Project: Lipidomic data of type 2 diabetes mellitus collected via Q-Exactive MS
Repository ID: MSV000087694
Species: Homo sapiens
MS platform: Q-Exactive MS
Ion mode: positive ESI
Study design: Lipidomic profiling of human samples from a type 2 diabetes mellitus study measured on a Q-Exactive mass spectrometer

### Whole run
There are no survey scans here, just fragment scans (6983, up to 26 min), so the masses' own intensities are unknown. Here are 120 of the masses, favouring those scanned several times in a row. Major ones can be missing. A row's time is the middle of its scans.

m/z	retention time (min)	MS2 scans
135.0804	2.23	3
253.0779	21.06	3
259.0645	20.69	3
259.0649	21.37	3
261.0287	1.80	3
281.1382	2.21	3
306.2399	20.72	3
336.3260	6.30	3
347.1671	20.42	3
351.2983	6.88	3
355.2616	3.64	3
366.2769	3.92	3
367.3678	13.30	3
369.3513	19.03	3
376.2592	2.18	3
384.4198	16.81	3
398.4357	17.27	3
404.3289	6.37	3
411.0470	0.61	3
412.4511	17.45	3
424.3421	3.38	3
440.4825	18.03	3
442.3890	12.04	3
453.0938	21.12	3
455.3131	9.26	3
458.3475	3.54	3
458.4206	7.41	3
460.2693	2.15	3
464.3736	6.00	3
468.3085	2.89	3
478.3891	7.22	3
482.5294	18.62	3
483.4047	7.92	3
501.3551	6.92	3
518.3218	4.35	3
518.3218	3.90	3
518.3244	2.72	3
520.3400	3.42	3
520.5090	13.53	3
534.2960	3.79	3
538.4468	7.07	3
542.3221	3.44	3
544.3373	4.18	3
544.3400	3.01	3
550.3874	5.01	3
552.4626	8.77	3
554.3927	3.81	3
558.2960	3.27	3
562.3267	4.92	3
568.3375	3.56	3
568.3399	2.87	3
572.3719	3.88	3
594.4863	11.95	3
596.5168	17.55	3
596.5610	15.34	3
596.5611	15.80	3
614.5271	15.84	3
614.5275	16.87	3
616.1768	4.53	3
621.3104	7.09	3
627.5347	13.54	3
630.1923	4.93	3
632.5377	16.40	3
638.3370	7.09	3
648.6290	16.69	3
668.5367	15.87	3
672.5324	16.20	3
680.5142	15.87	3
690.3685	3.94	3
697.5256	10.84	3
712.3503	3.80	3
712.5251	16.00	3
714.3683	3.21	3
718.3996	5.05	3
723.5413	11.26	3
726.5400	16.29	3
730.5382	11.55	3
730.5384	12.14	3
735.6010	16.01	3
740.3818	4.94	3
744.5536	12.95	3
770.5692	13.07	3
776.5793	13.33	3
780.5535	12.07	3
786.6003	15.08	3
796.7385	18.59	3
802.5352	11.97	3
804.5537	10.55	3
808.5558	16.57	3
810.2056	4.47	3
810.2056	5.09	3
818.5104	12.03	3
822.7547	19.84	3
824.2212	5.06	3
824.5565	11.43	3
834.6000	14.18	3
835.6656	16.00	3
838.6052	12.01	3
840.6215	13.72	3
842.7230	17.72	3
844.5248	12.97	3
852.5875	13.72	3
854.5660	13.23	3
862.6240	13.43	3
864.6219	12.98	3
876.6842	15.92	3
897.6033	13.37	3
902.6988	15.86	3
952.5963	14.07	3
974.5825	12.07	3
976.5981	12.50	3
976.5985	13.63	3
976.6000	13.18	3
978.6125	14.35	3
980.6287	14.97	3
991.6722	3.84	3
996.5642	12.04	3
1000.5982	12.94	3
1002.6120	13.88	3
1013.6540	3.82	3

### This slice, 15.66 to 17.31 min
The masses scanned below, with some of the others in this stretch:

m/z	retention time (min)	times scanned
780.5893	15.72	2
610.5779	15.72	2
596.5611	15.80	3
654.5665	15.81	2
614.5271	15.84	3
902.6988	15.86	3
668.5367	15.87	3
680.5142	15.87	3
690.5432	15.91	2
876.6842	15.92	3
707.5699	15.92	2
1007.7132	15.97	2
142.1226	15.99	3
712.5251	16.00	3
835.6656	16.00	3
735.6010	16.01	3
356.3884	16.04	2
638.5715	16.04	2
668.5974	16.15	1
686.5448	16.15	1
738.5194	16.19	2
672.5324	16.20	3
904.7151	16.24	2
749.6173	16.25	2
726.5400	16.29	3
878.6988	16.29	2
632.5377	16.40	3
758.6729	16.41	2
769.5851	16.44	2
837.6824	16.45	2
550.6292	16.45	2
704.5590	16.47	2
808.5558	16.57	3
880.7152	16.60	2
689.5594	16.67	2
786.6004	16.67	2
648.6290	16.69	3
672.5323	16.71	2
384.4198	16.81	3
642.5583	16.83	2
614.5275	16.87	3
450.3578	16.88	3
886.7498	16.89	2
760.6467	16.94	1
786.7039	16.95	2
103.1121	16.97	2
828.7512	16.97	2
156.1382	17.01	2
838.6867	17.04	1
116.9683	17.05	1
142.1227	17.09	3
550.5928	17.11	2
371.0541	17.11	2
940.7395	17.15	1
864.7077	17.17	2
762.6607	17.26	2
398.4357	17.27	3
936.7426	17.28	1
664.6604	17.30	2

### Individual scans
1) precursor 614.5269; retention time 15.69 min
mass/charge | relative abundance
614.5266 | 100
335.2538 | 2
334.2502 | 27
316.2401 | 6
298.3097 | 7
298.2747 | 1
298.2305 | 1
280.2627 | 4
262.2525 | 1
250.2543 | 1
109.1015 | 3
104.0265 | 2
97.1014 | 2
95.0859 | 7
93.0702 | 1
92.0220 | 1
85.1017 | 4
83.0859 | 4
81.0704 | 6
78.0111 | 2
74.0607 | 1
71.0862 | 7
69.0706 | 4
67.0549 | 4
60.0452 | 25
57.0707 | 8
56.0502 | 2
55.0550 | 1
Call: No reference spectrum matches. No formula scored well. By mass alone: 109.1015 C8H13+, 97.1014 C7H13+, 95.0859 C7H11+, 85.1017 C6H13+, 83.0859 C6H11+, 81.0704 C6H9+, 71.0862 C5H11+, 69.0706 C5H9+, 67.0549 C5H7+, 56.0502 C3H6N+.

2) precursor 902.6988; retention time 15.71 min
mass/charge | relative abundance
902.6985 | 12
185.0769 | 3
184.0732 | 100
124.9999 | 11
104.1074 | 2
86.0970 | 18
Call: Likely formula C54H96NO7P ([M+H]+, ion C54H97NO7P+).
Peak assignments:
- 902.6985 C54H97NO7P+ (precursor)
- 184.0732 C5H15NO4P+
- 124.9999 C2H6O4P+
- 86.0970 C5H12N+

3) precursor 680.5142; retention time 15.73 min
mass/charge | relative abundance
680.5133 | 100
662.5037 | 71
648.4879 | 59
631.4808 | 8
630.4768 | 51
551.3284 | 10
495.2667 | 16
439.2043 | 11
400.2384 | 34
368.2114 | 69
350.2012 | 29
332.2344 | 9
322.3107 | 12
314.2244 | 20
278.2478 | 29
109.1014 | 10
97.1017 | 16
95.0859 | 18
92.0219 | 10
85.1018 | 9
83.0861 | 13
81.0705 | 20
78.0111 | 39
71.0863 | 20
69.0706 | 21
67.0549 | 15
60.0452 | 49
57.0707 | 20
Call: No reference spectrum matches. No formula scored well. By mass alone: 109.1014 C8H13+, 97.1017 C7H13+, 95.0859 C7H11+, 85.1018 C6H13+, 83.0861 C6H11+, 81.0705 C6H9+, 71.0863 C5H11+, 69.0706 C5H9+, 67.0549 C5H7+.

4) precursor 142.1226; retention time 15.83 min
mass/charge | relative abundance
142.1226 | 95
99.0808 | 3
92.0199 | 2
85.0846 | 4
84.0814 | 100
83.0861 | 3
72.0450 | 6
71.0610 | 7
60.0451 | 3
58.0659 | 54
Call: Likely formula C8H15NO ([M+H]+, ion C8H16NO+).
Peak assignments:
- 142.1226 C8H16NO+ (precursor)
- 84.0814 C5H10N+ (loss of C3H6O)
- 72.0450 C3H6NO+ (loss of C5H10)
- 58.0659 C3H8N+ (loss of C5H8O)

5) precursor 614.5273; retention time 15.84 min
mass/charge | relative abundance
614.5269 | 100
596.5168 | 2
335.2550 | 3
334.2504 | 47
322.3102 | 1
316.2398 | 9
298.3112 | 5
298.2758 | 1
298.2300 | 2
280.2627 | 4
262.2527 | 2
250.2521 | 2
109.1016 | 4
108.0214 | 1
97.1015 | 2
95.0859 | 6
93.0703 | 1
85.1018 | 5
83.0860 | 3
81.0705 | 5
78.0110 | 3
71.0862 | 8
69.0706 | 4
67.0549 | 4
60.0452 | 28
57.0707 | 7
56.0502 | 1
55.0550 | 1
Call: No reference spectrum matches. No formula scored well. By mass alone: 109.1016 C8H13+, 97.1015 C7H13+, 95.0859 C7H11+, 85.1018 C6H13+, 83.0860 C6H11+, 81.0705 C6H9+, 71.0862 C5H11+, 67.0549 C5H7+.

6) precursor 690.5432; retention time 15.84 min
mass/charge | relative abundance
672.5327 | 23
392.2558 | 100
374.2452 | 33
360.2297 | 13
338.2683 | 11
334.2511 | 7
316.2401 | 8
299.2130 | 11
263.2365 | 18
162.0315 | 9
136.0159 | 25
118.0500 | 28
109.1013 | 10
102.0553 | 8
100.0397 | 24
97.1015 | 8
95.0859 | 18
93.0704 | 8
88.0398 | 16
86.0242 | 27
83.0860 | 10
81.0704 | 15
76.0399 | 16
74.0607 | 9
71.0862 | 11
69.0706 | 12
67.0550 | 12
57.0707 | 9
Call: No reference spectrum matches. No formula scored well. By mass alone: 118.0500 C4H8NO3+, 109.1013 C8H13+, 102.0553 C4H8NO2+, 100.0397 C4H6NO2+, 97.1015 C7H13+, 95.0859 C7H11+, 93.0704 C7H9+, 88.0398 C3H6NO2+, 86.0242 C3H4NO2+, 83.0860 C6H11+, 81.0704 C6H9+, 76.0399 C2H6NO2+, 74.0607 C3H8NO+, 71.0862 C5H11+, 69.0706 C5H9+, 67.0550 C5H7+.

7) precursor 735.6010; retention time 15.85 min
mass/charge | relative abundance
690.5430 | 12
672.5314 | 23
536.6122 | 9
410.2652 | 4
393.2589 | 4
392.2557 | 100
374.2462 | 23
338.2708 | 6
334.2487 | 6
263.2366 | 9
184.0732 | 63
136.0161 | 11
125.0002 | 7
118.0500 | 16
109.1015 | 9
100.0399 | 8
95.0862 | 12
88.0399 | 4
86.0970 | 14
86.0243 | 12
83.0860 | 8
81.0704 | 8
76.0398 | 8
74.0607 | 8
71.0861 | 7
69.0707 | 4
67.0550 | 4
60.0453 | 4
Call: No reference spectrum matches. Candidate ion formulas, none certain: C40H84N2O7P+ 0.37. By mass alone: 118.0500 C4H8NO3+, 109.1015 C8H13+, 100.0399 C4H6NO2+, 95.0862 C7H11+, 86.0970 C5H12N+, 86.0243 C3H4NO2+, 83.0860 C6H11+, 81.0704 C6H9+, 76.0398 C2H6NO2+, 74.0607 C3H8NO+, 71.0861 C5H11+.

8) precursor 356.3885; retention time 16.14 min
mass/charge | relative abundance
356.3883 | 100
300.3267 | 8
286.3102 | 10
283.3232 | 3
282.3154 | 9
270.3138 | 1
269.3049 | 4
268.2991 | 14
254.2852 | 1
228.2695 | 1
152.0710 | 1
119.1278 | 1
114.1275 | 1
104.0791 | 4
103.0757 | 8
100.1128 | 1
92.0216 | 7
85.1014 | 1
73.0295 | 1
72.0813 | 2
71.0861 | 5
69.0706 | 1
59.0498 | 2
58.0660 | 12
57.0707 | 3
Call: Tentative composition C23H50NO+.

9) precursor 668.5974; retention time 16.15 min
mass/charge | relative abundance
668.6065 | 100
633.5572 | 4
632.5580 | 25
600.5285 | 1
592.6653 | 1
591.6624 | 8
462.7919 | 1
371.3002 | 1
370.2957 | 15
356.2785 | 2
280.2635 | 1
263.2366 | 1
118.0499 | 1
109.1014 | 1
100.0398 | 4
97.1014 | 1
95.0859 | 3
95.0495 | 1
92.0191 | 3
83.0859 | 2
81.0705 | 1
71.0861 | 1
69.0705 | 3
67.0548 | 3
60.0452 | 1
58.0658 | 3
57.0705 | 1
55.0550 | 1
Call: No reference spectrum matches. No formula scored well. By mass alone: 100.0398 C4H6NO2+, 97.1014 C7H13+, 95.0859 C7H11+, 83.0859 C6H11+, 81.0705 C6H9+, 71.0861 C5H11+, 69.0705 C5H9+, 67.0548 C5H7+, 58.0658 C3H8N+, 57.0705 C4H9+.

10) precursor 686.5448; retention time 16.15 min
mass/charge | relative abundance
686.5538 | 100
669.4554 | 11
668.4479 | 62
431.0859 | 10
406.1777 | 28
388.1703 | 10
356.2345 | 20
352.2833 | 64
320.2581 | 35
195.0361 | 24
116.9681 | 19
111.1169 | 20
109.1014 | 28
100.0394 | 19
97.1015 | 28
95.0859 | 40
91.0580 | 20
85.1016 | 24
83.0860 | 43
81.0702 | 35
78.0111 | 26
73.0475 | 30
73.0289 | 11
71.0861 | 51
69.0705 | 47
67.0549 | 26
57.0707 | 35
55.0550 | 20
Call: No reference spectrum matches. No formula scored well. By mass alone: 111.1169 C8H15+, 109.1014 C8H13+, 100.0394 C4H6NO2+, 97.1015 C7H13+, 95.0859 C7H11+, 85.1016 C6H13+, 83.0860 C6H11+, 81.0702 C6H9+, 73.0289 C3H5O2+, 71.0861 C5H11+, 69.0705 C5H9+, 67.0549 C5H7+.

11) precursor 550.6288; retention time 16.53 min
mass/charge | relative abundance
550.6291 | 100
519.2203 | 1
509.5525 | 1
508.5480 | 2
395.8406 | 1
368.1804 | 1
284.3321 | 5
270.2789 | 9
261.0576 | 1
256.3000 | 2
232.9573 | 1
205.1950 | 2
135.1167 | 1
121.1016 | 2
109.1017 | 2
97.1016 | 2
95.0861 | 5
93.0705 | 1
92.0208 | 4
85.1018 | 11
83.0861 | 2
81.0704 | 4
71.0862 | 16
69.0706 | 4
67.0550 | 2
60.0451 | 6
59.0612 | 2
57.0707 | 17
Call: Tentative composition C38H80N+.
Peak assignments:
- 550.6291 C38H80N+ (precursor)
- 284.3321 C19H42N+
- 256.3000 C17H38N+
- 97.1016 C7H13+
- 85.1018 C6H13+
- 83.0861 C6H11+
- 71.0862 C5H11+
- 69.0706 C5H9+
- 57.0707 C4H9+

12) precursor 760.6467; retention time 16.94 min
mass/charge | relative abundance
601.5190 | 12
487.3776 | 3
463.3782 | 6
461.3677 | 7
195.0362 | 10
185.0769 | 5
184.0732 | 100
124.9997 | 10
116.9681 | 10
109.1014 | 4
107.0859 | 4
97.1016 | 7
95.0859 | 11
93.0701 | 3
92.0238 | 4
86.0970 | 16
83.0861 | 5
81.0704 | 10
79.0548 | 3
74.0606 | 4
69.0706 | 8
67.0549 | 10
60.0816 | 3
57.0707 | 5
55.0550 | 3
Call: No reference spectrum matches. No formula scored well. By mass alone: 97.1016 C7H13+, 95.0859 C7H11+, 86.0970 C5H12N+, 83.0861 C6H11+, 81.0704 C6H9+, 69.0706 C5H9+, 67.0549 C5H7+.

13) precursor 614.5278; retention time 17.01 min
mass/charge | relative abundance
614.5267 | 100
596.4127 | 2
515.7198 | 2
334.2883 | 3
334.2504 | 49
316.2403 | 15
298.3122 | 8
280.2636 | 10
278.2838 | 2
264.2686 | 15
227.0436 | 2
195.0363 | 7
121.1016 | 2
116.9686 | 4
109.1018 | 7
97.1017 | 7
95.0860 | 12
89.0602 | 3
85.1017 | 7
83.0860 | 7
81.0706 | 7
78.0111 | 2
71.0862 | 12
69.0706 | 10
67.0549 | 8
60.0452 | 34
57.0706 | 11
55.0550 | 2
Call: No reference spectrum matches. No formula scored well. By mass alone: 109.1018 C8H13+, 97.1017 C7H13+, 95.0860 C7H11+, 89.0602 C4H9O2+, 85.1017 C6H13+, 83.0860 C6H11+, 81.0706 C6H9+, 71.0862 C5H11+, 69.0706 C5H9+, 67.0549 C5H7+, 57.0706 C4H9+.

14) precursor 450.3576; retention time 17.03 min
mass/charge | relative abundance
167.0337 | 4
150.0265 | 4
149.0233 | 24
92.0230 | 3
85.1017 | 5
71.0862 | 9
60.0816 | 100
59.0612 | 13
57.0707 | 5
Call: Tentative composition C27H48NO4+. Another ion of the same compound would help confirm this.
Peak assignments:
- 149.0233 C8H5O3+
- 85.1017 C6H13+
- 71.0862 C5H11+
- 57.0707 C4H9+

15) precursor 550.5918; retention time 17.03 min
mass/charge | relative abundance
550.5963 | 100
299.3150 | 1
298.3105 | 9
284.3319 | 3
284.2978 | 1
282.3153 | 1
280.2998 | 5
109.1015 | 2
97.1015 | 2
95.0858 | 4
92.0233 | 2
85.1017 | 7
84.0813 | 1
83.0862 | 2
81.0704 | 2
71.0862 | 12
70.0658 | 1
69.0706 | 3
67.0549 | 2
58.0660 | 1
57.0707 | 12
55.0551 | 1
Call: Likely formula C37H75NO ([M+H]+, ion C37H76NO+).
Peak assignments:
- 550.5963 C37H76NO+ (precursor)
- 298.3105 C19H40NO+
- 284.3319 C19H42N+
- 280.2998 C19H38N+
- 109.1015 C8H13+
- 97.1015 C7H13+
- 95.0858 C7H11+
- 85.1017 C6H13+
- 84.0813 C5H10N+
- 83.0862 C6H11+
- 81.0704 C6H9+
- 71.0862 C5H11+
- 70.0658 C4H8N+
- 69.0706 C5H9+
- 67.0549 C5H7+
- 58.0660 C3H8N+
- 57.0707 C4H9+
- 55.0551 C4H7+

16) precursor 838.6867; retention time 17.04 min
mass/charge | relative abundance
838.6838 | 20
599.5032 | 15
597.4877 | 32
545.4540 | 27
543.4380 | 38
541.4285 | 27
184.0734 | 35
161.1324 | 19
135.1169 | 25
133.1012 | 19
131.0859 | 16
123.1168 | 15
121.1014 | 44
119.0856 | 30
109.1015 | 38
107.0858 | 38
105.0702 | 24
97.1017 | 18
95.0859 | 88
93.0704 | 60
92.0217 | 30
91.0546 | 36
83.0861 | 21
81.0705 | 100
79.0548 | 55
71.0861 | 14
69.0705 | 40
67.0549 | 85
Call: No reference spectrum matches. No formula scored well. By mass alone: 135.1169 C10H15+, 133.1012 C10H13+, 131.0859 C10H11+, 123.1168 C9H15+, 121.1014 C9H13+, 119.0856 C9H11+, 109.1015 C8H13+, 107.0858 C8H11+, 105.0702 C8H9+, 97.1017 C7H13+, 95.0859 C7H11+, 93.0704 C7H9+, 91.0546 C7H7+, 83.0861 C6H11+, 81.0705 C6H9+, 79.0548 C6H7+, 71.0861 C5H11+, 69.0705 C5H9+, 67.0549 C5H7+.

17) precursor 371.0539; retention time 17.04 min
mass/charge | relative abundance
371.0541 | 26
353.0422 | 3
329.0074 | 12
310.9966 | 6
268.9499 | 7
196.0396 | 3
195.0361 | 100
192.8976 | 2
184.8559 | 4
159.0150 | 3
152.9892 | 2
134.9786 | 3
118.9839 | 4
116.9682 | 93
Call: Reads as metal adduct ion.

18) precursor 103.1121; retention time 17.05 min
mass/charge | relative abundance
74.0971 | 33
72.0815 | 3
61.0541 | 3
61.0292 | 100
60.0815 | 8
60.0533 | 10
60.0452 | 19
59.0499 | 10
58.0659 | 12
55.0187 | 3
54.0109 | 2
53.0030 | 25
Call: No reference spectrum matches. No formula scored well. By mass alone: 74.0971 C4H12N+, 60.0815 C3H10N+, 58.0659 C3H8N+.

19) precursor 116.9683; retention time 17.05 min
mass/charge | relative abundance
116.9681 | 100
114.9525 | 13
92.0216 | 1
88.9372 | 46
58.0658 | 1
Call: Reads as inorganic or metal-containing ion.

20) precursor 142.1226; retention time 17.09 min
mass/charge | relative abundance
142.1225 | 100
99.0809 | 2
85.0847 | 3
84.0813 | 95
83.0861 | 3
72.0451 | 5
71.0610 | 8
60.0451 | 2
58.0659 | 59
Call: Likely formula C8H15NO ([M+H]+, ion C8H16NO+).
Peak assignments:
- 142.1225 C8H16NO+ (precursor)
- 84.0813 C5H10N+ (loss of C3H6O)
- 72.0451 C3H6NO+ (loss of C5H10)
- 58.0659 C3H8N+ (loss of C5H8O)

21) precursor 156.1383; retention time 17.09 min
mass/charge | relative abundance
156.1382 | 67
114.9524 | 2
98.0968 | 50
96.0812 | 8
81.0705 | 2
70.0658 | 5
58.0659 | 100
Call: [M+H]+ of C9H17NO; best candidate, uncertain: Triacetonamine, CC1(C)CC(=O)CC(C)(C)N1.
Chance of each structure for C9H17NO [M+H]+:
- Triacetonamine, CC1(C)CC(=O)CC(C)(C)N1, p=0.66
- other, p=0.34
Peak assignments:
- 156.1382 C9H18NO+ (precursor)
- 98.0968 C6H12N+ (loss of C3H6O)
- 96.0812 C6H10N+ (loss of C3H8O)
- 70.0658 C4H8N+ (loss of C5H10O)
- 58.0659 C3H8N+ (loss of C6H10O)

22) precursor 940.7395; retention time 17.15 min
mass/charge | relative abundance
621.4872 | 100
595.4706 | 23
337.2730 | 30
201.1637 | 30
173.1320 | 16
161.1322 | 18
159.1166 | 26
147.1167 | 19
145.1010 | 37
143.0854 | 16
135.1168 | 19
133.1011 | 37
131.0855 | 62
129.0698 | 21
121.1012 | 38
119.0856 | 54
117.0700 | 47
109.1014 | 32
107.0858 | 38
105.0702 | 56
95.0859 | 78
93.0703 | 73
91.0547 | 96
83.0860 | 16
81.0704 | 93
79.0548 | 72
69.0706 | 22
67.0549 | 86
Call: Composition C61H98NO6+; not identified further.
Peak assignments:
- 201.1637 C15H21+
- 173.1320 C13H17+
- 161.1322 C12H17+
- 159.1166 C12H15+
- 147.1167 C11H15+
- 145.1010 C11H13+
- 143.0854 C11H11+
- 135.1168 C10H15+
- 133.1011 C10H13+
- 131.0855 C10H11+
- 129.0698 C10H9+
- 121.1012 C9H13+
- 119.0856 C9H11+
- 117.0700 C9H9+
- 109.1014 C8H13+
- 107.0858 C8H11+
- 105.0702 C8H9+
- 95.0859 C7H11+
- 93.0703 C7H9+
- 91.0547 C7H7+
- 83.0860 C6H11+
- 81.0704 C6H9+
- 79.0548 C6H7+
- 69.0706 C5H9+
- 67.0549 C5H7+

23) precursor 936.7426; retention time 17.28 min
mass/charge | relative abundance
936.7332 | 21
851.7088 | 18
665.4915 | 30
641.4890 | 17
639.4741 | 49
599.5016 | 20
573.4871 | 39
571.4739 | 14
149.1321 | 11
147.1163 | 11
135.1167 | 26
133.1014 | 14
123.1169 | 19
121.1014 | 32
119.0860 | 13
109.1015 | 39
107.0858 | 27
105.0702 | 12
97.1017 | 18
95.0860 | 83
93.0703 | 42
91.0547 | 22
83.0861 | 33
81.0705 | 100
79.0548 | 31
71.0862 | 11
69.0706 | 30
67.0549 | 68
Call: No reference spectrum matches. No formula scored well. By mass alone: 135.1167 C10H15+, 133.1014 C10H13+, 123.1169 C9H15+, 121.1014 C9H13+, 119.0860 C9H11+, 109.1015 C8H13+, 107.0858 C8H11+, 105.0702 C8H9+, 97.1017 C7H13+, 95.0860 C7H11+, 93.0703 C7H9+, 91.0547 C7H7+, 83.0861 C6H11+, 81.0705 C6H9+, 79.0548 C6H7+, 71.0862 C5H11+, 69.0706 C5H9+, 67.0549 C5H7+.

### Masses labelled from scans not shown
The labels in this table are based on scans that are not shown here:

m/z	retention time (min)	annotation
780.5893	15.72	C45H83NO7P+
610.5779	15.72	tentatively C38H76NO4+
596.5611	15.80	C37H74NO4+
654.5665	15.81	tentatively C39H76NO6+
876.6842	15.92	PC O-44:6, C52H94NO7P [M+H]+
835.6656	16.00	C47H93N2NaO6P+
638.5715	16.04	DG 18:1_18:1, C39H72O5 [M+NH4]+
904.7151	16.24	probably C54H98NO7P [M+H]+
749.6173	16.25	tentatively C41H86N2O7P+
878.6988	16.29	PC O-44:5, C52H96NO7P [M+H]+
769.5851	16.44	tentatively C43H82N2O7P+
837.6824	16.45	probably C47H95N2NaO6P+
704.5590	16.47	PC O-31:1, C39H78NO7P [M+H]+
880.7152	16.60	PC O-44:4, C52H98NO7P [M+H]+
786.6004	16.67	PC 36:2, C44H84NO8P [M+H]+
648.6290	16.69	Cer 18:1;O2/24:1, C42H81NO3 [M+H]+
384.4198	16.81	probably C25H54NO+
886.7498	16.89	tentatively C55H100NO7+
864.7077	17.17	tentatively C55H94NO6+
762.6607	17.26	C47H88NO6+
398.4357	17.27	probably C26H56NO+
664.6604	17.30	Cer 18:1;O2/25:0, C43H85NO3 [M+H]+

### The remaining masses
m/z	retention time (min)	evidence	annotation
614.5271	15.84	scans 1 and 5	unassigned
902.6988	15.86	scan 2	probably C54H96NO7P [M+H]+
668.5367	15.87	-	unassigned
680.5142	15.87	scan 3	unassigned
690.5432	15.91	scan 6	unassigned
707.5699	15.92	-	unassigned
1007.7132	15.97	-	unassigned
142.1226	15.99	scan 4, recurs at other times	probably C8H15NO [M+H]+ (perhaps background, or a peak's tail)
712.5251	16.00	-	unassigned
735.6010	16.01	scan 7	unassigned
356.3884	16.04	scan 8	tentatively C23H50NO+
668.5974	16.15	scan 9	unassigned
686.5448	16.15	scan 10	unassigned
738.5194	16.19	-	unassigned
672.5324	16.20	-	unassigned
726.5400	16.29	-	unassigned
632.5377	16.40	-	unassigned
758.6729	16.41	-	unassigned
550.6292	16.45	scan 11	tentatively C38H80N+
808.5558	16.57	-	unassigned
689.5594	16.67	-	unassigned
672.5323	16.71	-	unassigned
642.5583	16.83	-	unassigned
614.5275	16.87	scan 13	unassigned
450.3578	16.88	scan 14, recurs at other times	tentatively C27H48NO4+ (perhaps background, or a peak's tail)
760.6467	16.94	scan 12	unassigned
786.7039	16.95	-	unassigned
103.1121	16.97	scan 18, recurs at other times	unassigned (perhaps background, or a peak's tail)
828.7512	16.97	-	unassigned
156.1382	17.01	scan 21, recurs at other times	tentatively Triacetonamine, C9H17NO [M+H]+, usually a lab contaminant (perhaps background, or a peak's tail)
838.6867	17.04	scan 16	unassigned
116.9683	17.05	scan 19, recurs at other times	probably an inorganic or metal-containing ion (perhaps background, or a peak's tail)
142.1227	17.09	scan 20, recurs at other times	probably C8H15NO [M+H]+ (perhaps background, or a peak's tail)
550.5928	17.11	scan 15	probably C37H75NO [M+H]+
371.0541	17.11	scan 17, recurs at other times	probably a metal adduct ion (perhaps background, or a peak's tail)
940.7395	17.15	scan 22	C61H98NO6+
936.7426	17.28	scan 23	unassigned